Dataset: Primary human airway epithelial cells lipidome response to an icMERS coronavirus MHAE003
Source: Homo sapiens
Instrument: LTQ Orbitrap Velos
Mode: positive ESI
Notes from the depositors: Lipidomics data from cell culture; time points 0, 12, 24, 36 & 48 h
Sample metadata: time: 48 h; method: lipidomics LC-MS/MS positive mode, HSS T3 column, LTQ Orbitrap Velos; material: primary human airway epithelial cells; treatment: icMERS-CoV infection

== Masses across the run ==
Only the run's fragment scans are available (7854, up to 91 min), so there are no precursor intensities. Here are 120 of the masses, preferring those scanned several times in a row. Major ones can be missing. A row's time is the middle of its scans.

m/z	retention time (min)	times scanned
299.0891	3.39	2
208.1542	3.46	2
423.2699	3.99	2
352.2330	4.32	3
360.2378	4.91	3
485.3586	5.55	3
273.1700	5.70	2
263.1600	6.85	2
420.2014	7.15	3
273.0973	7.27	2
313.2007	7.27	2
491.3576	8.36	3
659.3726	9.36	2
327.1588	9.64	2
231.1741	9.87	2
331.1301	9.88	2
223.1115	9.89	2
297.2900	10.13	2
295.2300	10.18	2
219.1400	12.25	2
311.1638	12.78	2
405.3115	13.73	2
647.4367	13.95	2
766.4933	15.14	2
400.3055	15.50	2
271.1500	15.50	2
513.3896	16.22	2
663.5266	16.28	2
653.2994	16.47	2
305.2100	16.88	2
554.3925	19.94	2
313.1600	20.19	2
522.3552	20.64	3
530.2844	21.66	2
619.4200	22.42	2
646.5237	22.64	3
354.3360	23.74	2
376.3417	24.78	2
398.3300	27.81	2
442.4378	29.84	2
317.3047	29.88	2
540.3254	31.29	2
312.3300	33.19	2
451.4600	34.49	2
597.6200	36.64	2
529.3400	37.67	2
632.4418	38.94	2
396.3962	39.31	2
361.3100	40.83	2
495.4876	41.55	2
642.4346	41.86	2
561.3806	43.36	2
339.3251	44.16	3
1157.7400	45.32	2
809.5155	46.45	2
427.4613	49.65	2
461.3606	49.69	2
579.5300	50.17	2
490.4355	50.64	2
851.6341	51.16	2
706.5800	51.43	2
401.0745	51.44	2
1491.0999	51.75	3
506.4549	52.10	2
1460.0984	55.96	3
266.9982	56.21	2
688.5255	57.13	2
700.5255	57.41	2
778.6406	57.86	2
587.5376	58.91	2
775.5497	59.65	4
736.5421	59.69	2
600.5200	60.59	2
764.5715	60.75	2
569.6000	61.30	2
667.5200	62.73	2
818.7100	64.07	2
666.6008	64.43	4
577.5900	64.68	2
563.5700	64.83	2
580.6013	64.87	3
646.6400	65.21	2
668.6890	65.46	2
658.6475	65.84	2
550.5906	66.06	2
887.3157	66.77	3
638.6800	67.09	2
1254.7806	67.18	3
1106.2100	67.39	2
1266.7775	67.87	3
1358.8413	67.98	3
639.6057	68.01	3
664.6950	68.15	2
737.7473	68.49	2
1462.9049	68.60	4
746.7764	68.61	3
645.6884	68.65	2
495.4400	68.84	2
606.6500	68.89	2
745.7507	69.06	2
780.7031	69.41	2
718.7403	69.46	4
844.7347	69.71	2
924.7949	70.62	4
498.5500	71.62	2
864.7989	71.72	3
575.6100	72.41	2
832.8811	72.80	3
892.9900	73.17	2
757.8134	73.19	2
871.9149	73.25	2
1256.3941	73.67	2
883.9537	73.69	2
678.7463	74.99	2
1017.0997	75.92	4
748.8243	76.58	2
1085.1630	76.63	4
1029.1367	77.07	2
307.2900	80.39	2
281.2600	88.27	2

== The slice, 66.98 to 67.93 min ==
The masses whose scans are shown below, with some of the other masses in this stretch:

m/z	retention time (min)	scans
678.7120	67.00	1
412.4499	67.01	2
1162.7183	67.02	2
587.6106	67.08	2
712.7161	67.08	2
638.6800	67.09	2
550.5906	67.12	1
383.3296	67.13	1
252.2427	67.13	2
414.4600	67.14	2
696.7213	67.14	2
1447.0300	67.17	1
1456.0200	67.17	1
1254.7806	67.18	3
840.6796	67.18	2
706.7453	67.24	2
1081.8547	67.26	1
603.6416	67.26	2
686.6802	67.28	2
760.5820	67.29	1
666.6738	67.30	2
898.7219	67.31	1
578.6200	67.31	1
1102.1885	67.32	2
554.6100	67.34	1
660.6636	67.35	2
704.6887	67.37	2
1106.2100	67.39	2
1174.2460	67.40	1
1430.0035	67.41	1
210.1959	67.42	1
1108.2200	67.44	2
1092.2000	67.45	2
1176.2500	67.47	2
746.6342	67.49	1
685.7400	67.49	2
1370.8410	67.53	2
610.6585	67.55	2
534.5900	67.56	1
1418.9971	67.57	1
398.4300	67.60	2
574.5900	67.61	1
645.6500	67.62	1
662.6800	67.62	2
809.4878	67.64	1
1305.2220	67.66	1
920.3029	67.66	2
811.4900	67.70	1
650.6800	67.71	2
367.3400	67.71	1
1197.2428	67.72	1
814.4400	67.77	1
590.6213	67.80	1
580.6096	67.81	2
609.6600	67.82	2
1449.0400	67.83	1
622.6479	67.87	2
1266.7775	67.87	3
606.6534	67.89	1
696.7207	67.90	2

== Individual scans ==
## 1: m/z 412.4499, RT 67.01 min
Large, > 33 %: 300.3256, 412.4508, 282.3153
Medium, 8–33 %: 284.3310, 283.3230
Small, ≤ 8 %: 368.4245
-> C27H58NO+; most likely C27H58NO as [M]+. No structure assigned. Likely class: Organonitrogen compounds.
Peak formulas, by exact mass: 282.3153 = C19H40N+; 284.3310 = C19H42N+; 300.3256 = C19H42NO+; 412.4508 = C27H58NO+ (precursor)

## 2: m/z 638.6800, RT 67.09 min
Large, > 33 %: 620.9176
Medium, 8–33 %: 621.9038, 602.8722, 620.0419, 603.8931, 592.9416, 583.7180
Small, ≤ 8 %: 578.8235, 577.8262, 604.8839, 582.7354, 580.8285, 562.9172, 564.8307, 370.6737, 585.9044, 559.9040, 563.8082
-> Best ion formula, uncertain: C42H88NO2+. A better scan would help confirm this.

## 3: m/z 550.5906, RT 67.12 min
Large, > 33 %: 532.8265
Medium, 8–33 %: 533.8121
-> Best ion formula, uncertain: C37H76NO+. A better scan would help confirm this.

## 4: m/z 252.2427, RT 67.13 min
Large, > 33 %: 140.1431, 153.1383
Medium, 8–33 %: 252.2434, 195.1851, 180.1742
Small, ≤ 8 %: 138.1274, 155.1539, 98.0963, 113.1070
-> C15H30N3+; most likely C15H29N3 as [M+H]+. No structure assigned.
Peak formulas, by exact mass: 98.0963 = C6H12N+; 138.1274 = C9H16N+; 140.1431 = C9H18N+; 153.1383 = C9H17N2+ (C6H13N lost); 155.1539 = C9H19N2+ (C6H11N lost); 180.1742 = C12H22N+ (C3H8N2 lost); 195.1851 = C12H23N2+ (C3H7N lost); 252.2434 = C15H30N3+ (precursor)

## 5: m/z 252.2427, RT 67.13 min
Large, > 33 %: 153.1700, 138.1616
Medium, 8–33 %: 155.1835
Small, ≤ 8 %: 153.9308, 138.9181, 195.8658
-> The ion is C15H30N3+. A better scan would help confirm this. Some main peaks are unassigned, so the spectrum may be mixed.

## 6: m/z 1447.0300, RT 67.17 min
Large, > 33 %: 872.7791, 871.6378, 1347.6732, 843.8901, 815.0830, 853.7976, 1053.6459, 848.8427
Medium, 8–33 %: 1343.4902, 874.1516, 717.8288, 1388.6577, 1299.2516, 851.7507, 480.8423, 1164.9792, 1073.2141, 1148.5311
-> Best ion formula, uncertain: C79H150NO17P2+. Another ion of the same compound would help confirm this. Some main peaks are unassigned, so the spectrum may be mixed.

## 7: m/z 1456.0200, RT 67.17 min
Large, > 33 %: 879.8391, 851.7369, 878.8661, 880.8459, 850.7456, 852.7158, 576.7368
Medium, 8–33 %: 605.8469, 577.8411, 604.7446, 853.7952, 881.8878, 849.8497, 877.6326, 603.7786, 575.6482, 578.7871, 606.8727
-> Best ion formula, uncertain: C81H149O17P2+. Another ion of the same compound would help confirm this. Some main peaks are unassigned, so the spectrum may be mixed.

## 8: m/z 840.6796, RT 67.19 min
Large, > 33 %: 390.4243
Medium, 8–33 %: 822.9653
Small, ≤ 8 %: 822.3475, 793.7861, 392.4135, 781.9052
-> The ion is C49H95NO7P+. A better scan would help confirm this.

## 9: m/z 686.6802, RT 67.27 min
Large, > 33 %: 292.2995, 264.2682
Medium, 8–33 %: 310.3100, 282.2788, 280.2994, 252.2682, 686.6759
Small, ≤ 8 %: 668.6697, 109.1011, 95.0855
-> ceramide; Cer 46:2;O2; C46H89NO3; [M+H-H2O]+.
Peak formulas, by exact mass: 252.2682 = C17H34N+; 264.2682 = C18H34N+; 280.2994 = C19H38N+; 282.2788 = C18H36NO+; 292.2995 = C20H38N+; 310.3100 = C20H40NO+; 668.6697 = C46H86NO+ (H2O lost); 686.6759 = C46H88NO2+ (precursor)

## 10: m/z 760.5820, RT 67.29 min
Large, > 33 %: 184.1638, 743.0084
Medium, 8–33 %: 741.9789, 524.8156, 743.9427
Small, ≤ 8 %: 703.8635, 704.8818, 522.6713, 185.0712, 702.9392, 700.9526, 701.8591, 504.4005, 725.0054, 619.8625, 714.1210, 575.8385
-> Best ion formula, uncertain: C42H83NO8P+. Some main peaks are unassigned, so the spectrum may be mixed.

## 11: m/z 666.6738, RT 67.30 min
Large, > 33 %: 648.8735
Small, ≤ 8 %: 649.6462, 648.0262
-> Best ion formula, uncertain: C43H88NO3+. Some main peaks are unassigned, so the spectrum may be mixed.

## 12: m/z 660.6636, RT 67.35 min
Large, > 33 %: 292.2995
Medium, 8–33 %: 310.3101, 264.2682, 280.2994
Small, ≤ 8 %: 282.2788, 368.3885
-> The ion is C44H86NO2+. Likely class: Sphingolipids.
Peak formulas, by exact mass: 264.2682 = C18H34N+; 280.2994 = C19H38N+; 292.2995 = C20H38N+; 310.3101 = C20H40NO+

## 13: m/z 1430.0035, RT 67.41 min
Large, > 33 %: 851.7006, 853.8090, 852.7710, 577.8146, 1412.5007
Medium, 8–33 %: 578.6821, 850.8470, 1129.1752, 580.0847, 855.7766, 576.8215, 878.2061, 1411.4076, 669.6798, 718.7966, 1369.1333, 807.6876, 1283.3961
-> Best ion formula, uncertain: C79H147O17P2+. Another ion of the same compound would help confirm this. Some main peaks are unassigned, so the spectrum may be mixed.

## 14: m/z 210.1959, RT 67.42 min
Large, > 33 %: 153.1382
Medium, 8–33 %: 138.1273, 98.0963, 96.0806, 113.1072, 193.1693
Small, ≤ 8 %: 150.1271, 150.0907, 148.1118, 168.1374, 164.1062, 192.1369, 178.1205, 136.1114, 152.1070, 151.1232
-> C12H24N3+; most likely C12H23N3 as [M+H]+. No structure assigned.
Peak formulas, by exact mass: 96.0806 = C6H10N+; 98.0963 = C6H12N+; 113.1072 = C6H13N2+ (C6H11N lost); 138.1273 = C9H16N+ (C3H8N2 lost); 150.1271 = C10H16N+ (C2H8N2 lost); 153.1382 = C9H17N2+ (C3H7N lost); 193.1693 = C12H21N2+ (NH3 lost)

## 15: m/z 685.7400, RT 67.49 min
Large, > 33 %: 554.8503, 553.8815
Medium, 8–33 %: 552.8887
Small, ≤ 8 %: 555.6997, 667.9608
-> Likely inorganic or metal-containing ion. A better scan would help confirm this.

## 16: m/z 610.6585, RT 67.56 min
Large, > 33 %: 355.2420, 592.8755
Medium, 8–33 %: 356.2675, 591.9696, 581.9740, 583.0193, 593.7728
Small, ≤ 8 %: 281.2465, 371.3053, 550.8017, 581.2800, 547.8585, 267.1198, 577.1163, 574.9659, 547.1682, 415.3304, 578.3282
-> Likely siloxane background ion. A better scan would help confirm this.

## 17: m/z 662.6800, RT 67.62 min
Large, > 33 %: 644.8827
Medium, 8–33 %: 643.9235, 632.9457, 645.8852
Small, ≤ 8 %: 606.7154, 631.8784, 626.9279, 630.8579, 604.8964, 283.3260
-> Best ion formula, uncertain: C44H88NO2+. A better scan would help confirm this.

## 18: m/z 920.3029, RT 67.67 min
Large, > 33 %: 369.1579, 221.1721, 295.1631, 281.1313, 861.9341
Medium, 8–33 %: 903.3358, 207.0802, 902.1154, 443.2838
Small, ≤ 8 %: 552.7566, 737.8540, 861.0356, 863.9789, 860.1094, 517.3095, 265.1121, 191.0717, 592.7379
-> Best ion formula, uncertain: C39H54NO24+. A better scan would help confirm this.
Peak formulas, by exact mass: 207.0802 = C15H11O+; 281.1313 = C22H17+; 369.1579 = C21H23NO5+•; 443.2838 = C20H43O10+

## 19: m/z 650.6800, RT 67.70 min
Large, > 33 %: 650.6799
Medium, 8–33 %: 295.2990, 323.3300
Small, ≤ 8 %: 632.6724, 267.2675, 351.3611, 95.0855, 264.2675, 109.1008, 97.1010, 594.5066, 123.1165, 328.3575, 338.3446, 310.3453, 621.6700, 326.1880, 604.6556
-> Best ion formula, uncertain: C43H88NO2+.
Peak formulas, by exact mass: 95.0855 = C7H11+; 264.2675 = C18H34N+; 267.2675 = C18H35O+; 295.2990 = C20H39O+; 323.3300 = C22H43O+; 351.3611 = C24H47O+; 632.6724 = C43H86NO+ (H2O lost); 650.6799 = C43H88NO2+ (precursor)

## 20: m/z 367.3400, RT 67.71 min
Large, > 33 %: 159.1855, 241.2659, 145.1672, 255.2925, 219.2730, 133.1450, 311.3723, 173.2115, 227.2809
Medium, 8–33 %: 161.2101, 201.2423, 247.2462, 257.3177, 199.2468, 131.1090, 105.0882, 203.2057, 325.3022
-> By mass alone: 159.1855 C9H23N2+, 133.1450 C5H17N4+.

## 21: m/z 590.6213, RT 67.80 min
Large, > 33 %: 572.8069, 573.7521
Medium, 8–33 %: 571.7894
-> Best ion formula, uncertain: C40H80NO+.

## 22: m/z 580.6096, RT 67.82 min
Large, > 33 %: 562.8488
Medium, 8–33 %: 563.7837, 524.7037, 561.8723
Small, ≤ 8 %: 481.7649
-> Likely inorganic or metal-containing ion. A better scan would help confirm this.

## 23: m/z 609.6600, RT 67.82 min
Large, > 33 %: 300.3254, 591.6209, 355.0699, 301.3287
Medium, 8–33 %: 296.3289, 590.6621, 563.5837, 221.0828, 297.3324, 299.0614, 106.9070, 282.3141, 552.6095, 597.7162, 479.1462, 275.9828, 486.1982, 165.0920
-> Likely inorganic or metal-containing ion. A better scan would help confirm this.

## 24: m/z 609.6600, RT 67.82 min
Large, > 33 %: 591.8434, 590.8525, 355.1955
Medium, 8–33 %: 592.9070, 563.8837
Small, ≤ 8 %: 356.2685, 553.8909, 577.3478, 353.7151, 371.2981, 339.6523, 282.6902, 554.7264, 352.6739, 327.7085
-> Likely inorganic or metal-containing ion. A better scan would help confirm this.

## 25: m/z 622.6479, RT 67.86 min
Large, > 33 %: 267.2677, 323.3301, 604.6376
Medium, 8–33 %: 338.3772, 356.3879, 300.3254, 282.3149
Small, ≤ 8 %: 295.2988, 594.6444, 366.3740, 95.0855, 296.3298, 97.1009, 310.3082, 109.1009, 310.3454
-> Best ion formula, uncertain: C41H84NO2+.
Peak formulas, by exact mass: 267.2677 = C18H35O+; 282.3149 = C19H40N+; 295.2988 = C20H39O+; 300.3254 = C19H42NO+; 323.3301 = C22H43O+; 338.3772 = C23H48N+; 356.3879 = C23H50NO+; 366.3740 = C24H48NO+; 604.6376 = C41H82NO+ (H2O lost)

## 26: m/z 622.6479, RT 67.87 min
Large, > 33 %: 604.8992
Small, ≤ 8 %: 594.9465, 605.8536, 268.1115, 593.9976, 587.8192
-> Best ion formula, uncertain: C41H84NO2+. Some main peaks are unassigned, so the spectrum may be mixed.

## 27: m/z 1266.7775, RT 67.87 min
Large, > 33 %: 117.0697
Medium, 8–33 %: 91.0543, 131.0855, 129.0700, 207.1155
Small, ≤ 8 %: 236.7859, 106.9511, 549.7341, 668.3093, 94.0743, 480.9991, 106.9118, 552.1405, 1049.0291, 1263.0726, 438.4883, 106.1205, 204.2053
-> By mass alone: 131.0855 C10H11+, 129.0700 C10H9+, 117.0697 C9H9+, 91.0543 C7H7+. Commonly read as 91.0543 (benzyl or tropylium), though other structures fit.

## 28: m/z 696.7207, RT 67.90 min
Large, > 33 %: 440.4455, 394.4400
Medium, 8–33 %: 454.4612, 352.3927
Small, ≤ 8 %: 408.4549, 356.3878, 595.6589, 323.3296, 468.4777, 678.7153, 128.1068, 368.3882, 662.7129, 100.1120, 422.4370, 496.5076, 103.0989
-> Formula candidates: C45H94NO3+ 0.52. Under C45H94NO3+: assigned product ions: 468.4777 C30H62NO2+, 454.4612 C29H60NO2+, 440.4455 C28H58NO2+, 408.4549 C28H58N+, 394.4400 C27H56N+, 356.3878 C23H50NO+, 352.3927 C24H50N+, 323.3296 C22H43O+.

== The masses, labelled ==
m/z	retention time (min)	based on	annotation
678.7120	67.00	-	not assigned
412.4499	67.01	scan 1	probably C27H58NO [M]+
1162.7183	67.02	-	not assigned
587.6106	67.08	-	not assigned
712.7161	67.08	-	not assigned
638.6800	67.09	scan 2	tentatively C42H88NO2+
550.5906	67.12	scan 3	tentatively C37H76NO+
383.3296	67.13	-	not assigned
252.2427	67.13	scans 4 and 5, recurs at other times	probably C15H29N3 [M+H]+ (perhaps background, or a peak's tail)
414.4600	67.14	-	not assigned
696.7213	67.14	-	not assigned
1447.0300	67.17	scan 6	tentatively C79H150NO17P2+ (the spectrum may be mixed)
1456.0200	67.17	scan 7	tentatively C81H149O17P2+ (the spectrum may be mixed)
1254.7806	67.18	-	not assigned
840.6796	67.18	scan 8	probably C49H95NO7P+
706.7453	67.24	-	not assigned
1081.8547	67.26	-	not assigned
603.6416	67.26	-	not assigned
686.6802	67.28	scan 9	Cer 46:2;O2, C46H89NO3 [M+H-H2O]+
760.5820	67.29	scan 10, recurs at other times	tentatively C42H83NO8P+ (the spectrum may be mixed) (perhaps background, or a peak's tail)
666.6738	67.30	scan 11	tentatively C43H88NO3+ (the spectrum may be mixed)
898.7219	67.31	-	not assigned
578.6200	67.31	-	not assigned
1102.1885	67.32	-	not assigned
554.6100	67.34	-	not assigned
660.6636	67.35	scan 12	C44H86NO2+
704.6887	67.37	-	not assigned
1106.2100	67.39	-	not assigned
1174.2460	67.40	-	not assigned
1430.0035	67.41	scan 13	tentatively C79H147O17P2+ (the spectrum may be mixed)
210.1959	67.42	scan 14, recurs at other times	probably C12H23N3 [M+H]+ (perhaps background, or a peak's tail)
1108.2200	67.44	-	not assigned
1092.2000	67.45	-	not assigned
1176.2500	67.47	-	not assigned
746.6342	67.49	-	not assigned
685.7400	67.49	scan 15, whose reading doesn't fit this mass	not assigned
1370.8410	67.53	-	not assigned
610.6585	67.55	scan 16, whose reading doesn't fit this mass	not assigned
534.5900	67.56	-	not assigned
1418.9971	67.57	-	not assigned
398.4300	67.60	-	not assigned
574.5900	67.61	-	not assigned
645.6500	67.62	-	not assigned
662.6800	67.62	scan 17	tentatively C44H88NO2+
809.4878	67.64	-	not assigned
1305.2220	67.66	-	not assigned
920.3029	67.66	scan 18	tentatively C39H54NO24+
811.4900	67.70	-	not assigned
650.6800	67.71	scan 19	tentatively C43H88NO2+
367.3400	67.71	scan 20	not assigned
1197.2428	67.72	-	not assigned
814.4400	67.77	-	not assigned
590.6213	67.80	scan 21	tentatively C40H80NO+
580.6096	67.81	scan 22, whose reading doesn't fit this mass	not assigned
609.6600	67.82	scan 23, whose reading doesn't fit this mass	not assigned
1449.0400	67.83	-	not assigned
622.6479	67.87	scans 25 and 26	tentatively C41H84NO2+
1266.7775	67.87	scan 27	not assigned
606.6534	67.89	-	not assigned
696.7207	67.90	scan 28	not assigned